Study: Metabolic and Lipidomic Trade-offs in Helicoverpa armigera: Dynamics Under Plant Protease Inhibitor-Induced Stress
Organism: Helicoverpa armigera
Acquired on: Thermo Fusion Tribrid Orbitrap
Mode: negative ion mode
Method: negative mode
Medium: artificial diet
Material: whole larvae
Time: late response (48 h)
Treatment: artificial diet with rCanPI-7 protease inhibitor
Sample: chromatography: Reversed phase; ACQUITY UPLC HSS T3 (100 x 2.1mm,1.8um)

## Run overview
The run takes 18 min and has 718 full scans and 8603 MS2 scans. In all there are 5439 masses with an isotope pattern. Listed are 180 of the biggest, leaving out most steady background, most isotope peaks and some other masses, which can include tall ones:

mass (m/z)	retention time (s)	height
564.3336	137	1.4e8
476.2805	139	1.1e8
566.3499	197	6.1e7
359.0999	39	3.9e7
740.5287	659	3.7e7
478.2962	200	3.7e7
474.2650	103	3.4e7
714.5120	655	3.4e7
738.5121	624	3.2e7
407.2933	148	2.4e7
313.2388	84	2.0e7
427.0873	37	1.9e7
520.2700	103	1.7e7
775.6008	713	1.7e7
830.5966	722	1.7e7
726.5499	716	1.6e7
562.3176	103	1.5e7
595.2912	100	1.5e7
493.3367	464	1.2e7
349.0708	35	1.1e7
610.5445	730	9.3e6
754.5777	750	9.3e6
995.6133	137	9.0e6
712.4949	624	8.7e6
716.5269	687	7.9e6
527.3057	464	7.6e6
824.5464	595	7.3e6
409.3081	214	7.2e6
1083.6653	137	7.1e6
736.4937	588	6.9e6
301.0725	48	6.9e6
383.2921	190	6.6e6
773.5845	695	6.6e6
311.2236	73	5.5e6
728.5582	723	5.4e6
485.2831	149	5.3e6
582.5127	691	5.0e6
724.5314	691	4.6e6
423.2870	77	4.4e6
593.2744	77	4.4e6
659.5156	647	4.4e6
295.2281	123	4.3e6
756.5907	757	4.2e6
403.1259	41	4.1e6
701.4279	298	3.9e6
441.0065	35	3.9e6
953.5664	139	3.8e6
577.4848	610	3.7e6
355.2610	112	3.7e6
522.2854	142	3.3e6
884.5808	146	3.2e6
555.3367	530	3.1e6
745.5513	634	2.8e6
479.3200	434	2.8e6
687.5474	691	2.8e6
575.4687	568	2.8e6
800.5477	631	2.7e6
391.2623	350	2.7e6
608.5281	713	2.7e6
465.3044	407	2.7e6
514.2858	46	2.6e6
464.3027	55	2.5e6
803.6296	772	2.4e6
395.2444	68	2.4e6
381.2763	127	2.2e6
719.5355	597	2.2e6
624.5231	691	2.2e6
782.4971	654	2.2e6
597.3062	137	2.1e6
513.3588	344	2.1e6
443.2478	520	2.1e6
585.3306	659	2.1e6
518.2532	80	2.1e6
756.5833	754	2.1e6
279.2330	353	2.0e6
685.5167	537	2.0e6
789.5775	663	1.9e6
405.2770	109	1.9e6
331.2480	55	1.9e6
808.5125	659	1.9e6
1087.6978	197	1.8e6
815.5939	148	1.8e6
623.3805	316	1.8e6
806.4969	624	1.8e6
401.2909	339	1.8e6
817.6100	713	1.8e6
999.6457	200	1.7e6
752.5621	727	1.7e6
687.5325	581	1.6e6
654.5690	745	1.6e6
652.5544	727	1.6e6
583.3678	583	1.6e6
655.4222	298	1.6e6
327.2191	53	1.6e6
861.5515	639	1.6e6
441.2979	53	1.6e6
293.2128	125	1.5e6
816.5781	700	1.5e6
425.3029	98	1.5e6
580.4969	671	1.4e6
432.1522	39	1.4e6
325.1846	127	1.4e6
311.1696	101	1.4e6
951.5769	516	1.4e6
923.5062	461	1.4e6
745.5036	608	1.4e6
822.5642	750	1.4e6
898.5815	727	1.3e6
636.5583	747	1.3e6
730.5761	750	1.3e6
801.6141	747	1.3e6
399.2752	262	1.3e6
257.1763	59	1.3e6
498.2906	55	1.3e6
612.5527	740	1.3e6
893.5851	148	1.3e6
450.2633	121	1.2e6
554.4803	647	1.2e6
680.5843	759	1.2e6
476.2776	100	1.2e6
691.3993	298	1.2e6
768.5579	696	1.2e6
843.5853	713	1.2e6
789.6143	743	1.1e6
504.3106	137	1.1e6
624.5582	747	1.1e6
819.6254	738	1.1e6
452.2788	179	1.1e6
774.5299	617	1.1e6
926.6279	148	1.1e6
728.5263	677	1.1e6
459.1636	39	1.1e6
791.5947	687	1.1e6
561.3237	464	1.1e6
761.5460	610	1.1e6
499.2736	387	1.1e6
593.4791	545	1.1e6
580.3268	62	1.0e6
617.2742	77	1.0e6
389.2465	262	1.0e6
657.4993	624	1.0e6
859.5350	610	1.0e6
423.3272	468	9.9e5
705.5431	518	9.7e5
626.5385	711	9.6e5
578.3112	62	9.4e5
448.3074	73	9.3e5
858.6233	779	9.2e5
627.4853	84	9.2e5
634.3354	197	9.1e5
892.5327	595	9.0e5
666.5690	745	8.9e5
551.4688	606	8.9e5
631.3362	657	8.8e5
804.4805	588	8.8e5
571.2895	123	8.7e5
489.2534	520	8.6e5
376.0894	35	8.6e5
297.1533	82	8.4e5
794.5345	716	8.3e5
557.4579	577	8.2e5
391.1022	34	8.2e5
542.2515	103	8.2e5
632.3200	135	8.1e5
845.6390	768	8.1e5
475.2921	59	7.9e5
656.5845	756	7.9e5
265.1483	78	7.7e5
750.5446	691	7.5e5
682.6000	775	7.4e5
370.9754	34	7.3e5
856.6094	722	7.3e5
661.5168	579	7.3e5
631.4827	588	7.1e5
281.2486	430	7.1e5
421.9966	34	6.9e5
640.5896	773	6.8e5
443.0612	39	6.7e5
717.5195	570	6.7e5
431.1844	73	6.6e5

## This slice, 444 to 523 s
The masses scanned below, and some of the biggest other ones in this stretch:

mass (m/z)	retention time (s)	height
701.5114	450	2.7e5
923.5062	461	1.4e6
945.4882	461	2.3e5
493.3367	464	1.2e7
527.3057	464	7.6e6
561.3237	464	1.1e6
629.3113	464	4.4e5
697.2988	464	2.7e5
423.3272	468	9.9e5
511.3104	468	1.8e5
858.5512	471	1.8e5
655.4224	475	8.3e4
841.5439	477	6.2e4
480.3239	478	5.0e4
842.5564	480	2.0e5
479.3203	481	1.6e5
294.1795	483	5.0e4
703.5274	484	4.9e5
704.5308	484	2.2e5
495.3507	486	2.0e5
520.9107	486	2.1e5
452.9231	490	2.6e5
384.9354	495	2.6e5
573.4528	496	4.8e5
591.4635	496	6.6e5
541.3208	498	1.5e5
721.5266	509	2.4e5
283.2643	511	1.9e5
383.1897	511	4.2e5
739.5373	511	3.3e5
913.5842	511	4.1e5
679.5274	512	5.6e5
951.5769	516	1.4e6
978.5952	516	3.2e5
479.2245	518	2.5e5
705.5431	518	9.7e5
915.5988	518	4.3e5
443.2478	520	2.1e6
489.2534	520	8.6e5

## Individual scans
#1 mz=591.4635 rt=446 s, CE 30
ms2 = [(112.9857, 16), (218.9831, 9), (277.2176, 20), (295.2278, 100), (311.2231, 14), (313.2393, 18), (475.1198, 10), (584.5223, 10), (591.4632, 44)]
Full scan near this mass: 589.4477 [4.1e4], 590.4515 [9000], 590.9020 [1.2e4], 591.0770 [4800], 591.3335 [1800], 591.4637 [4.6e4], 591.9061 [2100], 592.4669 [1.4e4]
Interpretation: The ion is C36H63O6-. Estimated probability 0.98.
Fragment ions:
591.4632 precursor
313.2393 C18H33O4-
311.2231 C18H31O4-
295.2278 C18H31O3-
277.2176 C18H29O2-

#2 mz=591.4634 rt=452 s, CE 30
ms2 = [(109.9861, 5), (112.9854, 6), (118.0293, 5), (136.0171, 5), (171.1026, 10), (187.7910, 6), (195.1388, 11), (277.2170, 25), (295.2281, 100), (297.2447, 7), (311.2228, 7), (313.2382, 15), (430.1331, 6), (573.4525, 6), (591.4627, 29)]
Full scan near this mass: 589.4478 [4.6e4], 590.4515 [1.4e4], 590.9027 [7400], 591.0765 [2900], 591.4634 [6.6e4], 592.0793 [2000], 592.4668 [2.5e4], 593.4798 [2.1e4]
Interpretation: The ion is C36H63O6-. Estimated probability 0.98.
Fragment ions:
591.4627 precursor
573.4525 C36H61O5- loss of H2O
313.2382 C18H33O4-
311.2228 C18H31O4-
297.2447 C18H33O3-
295.2281 C18H31O3-
277.2170 C18H29O2-
195.1388 C12H19O2-
171.1026 C9H15O3-

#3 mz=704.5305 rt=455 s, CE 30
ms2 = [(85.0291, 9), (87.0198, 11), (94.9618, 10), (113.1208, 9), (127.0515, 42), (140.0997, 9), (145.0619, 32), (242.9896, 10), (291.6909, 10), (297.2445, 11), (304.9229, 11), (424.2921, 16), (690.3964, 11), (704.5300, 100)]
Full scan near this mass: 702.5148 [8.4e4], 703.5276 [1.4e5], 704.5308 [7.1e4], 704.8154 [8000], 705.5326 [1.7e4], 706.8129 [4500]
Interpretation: C41H71N2O7-; most likely C41H72N2O7 as [M-H]-. No structure assigned. What was isolated is the M+1 isotope of that ion. Estimated probability 0.78.

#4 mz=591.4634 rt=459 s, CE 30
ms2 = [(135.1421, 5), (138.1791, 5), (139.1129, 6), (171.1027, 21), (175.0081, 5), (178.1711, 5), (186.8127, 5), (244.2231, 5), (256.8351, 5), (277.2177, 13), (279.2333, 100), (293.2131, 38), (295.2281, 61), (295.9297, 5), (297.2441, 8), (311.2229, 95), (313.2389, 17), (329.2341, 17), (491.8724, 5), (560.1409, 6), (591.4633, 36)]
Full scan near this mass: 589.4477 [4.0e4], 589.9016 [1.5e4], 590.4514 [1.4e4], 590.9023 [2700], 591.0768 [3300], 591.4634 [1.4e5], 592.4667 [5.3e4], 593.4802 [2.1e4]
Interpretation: The ion is C36H63O6-. Estimated probability 0.99.
Fragment ions:
591.4633 precursor
329.2341 C18H33O5-
313.2389 C18H33O4-
311.2229 C18H31O4-
297.2441 C18H33O3-
295.2281 C18H31O3-
293.2131 C18H29O3-
279.2333 C18H31O2-
277.2177 C18H29O2-
171.1027 C9H15O3-
139.1129 C9H15O-

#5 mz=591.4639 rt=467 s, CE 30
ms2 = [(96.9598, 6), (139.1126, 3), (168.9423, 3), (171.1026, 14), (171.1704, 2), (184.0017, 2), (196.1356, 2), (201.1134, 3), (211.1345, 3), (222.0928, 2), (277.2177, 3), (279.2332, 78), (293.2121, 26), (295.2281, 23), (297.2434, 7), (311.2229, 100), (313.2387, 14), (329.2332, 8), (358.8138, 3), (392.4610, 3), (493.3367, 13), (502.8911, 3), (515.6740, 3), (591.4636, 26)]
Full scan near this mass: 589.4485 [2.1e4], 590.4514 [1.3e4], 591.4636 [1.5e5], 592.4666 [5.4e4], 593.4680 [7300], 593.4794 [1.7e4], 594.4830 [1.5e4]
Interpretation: The ion is C36H63O6-. Estimated probability 0.99. Class: Fatty Acyls.
Fragment ions:
591.4636 precursor
329.2332 C18H33O5-
313.2387 C18H33O4-
311.2229 C18H31O4-
297.2434 C18H33O3-
295.2281 C18H31O3-
293.2121 C18H29O3-
279.2332 C18H31O2-
171.1026 C9H15O3-

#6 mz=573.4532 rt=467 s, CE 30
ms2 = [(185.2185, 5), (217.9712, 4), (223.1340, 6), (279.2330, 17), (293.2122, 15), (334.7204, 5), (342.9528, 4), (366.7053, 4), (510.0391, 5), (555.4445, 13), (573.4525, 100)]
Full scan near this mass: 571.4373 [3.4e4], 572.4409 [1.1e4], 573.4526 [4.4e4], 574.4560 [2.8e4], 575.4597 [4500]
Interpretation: C36H61O5-; most likely C36H62O5 as [M-H]-. No structure assigned. Estimated probability 0.94.
Fragment ions:
573.4525 precursor
555.4445 C36H59O4- loss of H2O
293.2122 C18H29O3-
279.2330 C18H31O2-
223.1340 C13H19O3-

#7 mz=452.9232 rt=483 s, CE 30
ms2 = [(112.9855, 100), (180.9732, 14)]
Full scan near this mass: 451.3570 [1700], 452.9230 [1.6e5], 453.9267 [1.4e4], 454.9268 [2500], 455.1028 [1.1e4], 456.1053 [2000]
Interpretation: Likely inorganic or metal-containing ion. A better scan would help confirm this. Estimated probability 0.78.

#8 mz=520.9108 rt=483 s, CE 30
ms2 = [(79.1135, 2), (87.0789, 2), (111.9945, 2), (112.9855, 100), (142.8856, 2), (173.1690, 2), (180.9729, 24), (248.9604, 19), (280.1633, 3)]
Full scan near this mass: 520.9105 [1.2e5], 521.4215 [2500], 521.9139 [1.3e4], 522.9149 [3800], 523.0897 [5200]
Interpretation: Likely inorganic or metal-containing ion. Estimated probability 0.80.

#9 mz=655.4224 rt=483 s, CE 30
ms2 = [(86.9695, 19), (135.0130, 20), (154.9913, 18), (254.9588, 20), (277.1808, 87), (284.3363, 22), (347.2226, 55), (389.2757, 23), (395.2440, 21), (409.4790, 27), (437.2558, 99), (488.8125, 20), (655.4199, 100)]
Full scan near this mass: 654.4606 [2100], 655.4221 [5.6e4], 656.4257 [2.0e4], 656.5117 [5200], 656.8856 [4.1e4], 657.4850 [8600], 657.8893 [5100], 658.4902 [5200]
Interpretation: Tentatively CC(C)(C)c1cc(CCC(=O)OCC(CO)(CO)COC(=O)CCc2cc(C(C)(C)C)c(O)c(C(C)(C)C)c2)cc(C(C)(C)C)c1O (C39H60O8, [M-H]-). A better scan would help confirm this. Estimated probability 0.60.
Fragment ions:
655.4199 precursor
437.2558 C24H37O7-
395.2440 C22H35O6-
347.2226 C21H31O4-
277.1808 C17H25O3-
Structure candidates for C39H60O8 [M-H]-, most likely first:
CC(C)(C)c1cc(CCC(=O)OCC(CO)(CO)COC(=O)CCc2cc(C(C)(C)C)c(O)c(C(C)(C)C)c2)cc(C(C)(C)C)c1O 60%
not listed 40%

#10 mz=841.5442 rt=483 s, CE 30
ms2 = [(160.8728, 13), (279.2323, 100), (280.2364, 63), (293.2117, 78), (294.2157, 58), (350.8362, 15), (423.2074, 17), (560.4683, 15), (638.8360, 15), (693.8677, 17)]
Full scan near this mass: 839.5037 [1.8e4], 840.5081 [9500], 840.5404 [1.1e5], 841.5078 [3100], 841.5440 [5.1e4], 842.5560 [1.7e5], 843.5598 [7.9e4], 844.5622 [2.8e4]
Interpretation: Tentatively the lipid PC 36:5;O (C44H78NO9P, [M+HCOO]-). What was isolated is the M+1 isotope of that ion. Estimated probability 0.68.

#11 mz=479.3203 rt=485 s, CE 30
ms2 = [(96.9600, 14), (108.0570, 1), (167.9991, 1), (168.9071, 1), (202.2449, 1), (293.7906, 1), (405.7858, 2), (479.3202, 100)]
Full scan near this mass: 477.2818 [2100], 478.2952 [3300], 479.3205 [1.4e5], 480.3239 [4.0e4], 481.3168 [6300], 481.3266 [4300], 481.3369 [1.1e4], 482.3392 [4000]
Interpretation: Likely CC(C)C(C)CCC(C)C1CCC2C3CC=C4CC(OS(=O)(=O)O)CCC4(C)C3CCC12C or a close isomer (C28H48O4S, [M-H]-). Estimated probability 0.74.
Fragment ions:
479.3202 precursor
108.0570 C7H8O-•
96.9600 HO4S-
Structure candidates for C28H48O4S [M-H]-, most likely first:
CC(C)C(C)CCC(C)C1CCC2C3CC=C4CC(OS(=O)(=O)O)CCC4(C)C3CCC12C 20%
C=C(CCC(C)C1CCC2C3CCC4CC(OS(=O)(=O)O)CCC4(C)C3CCC12C)C(C)C 6%
CC(C)CCCC(C)C1CCC2C1(C)CCC1C3(C)CCC(OS(=O)(=O)O)CC3=CCC12C 5%
not listed 69%

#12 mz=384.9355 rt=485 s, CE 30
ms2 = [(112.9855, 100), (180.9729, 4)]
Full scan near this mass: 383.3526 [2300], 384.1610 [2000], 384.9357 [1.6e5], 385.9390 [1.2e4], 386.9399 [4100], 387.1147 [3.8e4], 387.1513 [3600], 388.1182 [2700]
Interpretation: Likely inorganic or metal-containing ion. Estimated probability 0.65.

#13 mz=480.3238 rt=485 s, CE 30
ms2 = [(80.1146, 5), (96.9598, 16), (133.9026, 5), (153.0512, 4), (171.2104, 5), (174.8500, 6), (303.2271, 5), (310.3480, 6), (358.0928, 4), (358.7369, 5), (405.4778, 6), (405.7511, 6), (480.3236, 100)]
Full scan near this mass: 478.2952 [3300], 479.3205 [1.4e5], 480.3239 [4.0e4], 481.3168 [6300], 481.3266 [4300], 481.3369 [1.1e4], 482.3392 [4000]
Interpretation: Ion formula probably C28H47O4S-. What was isolated is the M+1 isotope of that ion.

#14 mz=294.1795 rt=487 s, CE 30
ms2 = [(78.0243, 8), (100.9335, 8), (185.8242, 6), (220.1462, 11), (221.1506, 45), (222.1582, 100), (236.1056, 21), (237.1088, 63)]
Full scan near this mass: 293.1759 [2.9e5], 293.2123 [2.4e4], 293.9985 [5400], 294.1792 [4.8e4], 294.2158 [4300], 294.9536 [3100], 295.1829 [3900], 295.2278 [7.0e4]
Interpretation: The ion is C17H25O4-. What was isolated is the M+1 isotope of that ion.

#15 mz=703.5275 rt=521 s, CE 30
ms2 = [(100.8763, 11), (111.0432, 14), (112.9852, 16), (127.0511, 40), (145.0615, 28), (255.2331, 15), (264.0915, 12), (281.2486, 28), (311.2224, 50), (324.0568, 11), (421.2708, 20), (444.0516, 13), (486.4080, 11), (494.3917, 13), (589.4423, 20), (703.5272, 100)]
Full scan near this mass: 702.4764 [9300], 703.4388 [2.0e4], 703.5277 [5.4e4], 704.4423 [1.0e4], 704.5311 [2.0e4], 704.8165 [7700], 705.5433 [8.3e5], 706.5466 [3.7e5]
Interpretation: Unassigned.

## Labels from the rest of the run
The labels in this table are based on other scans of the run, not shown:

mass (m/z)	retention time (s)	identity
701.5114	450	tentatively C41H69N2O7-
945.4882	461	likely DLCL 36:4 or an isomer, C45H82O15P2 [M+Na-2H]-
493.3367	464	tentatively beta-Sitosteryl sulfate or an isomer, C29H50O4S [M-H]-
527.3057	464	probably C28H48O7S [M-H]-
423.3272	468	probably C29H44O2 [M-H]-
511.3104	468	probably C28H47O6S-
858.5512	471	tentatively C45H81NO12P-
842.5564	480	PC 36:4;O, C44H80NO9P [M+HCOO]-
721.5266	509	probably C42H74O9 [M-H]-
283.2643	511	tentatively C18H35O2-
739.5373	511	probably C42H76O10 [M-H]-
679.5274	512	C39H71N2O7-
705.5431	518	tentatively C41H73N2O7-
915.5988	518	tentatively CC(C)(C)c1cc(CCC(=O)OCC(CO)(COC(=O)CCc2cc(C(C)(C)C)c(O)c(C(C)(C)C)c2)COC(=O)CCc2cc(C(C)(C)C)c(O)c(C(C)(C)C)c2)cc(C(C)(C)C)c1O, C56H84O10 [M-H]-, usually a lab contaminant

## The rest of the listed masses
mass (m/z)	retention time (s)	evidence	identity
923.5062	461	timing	probably [M-H]- of the molecule that gives 945.4882 (likely DLCL 36:4 or an isomer)
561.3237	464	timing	probably [M-H+HCOONa]- of the molecule that gives 493.3367 (tentatively beta-Sitosteryl sulfate or an isomer)
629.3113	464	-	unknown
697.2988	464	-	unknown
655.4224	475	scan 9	tentatively CC(C)(C)c1cc(CCC(=O)OCC(CO)(CO)COC(=O)CCc2cc(C(C)(C)C)c(O)c(C(C)(C)C)c2)cc(C(C)(C)C)c1O, C39H60O8 [M-H]-, usually a lab contaminant
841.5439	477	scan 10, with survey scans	probably an isotope peak of 840.5404
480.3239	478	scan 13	perhaps an isotope peak of C28H47O4S-
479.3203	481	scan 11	likely CC(C)C(C)CCC(C)C1CCC2C3CC=C4CC(OS(=O)(=O)O)CCC4(C)C3CCC12C or an isomer, C28H48O4S [M-H]-
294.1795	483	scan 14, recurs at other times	perhaps an isotope peak of C17H25O4- (perhaps background, or a peak's tail)
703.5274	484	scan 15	unknown
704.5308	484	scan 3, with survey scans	probably an isotope peak of 703.5274
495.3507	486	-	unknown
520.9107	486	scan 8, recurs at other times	probably an inorganic or metal-containing ion (perhaps background, or a peak's tail)
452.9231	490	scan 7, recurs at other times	probably an inorganic or metal-containing ion (perhaps background, or a peak's tail)
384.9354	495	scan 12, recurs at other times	probably an inorganic or metal-containing ion (perhaps background, or a peak's tail)
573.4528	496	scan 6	probably C36H62O5 [M-H]-
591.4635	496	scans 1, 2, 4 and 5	C36H63O6-
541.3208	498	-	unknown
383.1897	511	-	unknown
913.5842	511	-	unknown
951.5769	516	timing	probably [M+Cl]- of the molecule that gives 915.5988 (C56H84O10), usually a lab contaminant
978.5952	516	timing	probably [M+NO3]- of the molecule that gives 915.5988 (C56H84O10), usually a lab contaminant
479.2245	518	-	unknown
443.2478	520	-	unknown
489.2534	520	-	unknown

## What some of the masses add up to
- At 461 s, 2 masses probably come from one molecule, likely DLCL 36:4 or an isomer (C45H82O15P2): 945.4882 [M+Na-2H]- and 923.5062 [M-H]-.
- At 464 s, 2 masses probably come from one molecule, tentatively beta-Sitosteryl sulfate or an isomer (C29H50O4S): 493.3367 [M-H]- and 561.3237 [M-H+HCOONa]-.
- At 518 s, 3 masses probably come from one molecule, tentatively CC(C)(C)c1cc(CCC(=O)OCC(CO)(COC(=O)CCc2cc(C(C)(C)C)c(O)c(C(C)(C)C)c2)COC(=O)CCc2cc(C(C)(C)C)c(O)c(C(C)(C)C)c2)cc(C(C)(C)C)c1O (C56H84O10), usually a lab contaminant: 915.5988 [M-H]-, 951.5769 [M+Cl]- and 978.5952 [M+NO3]-.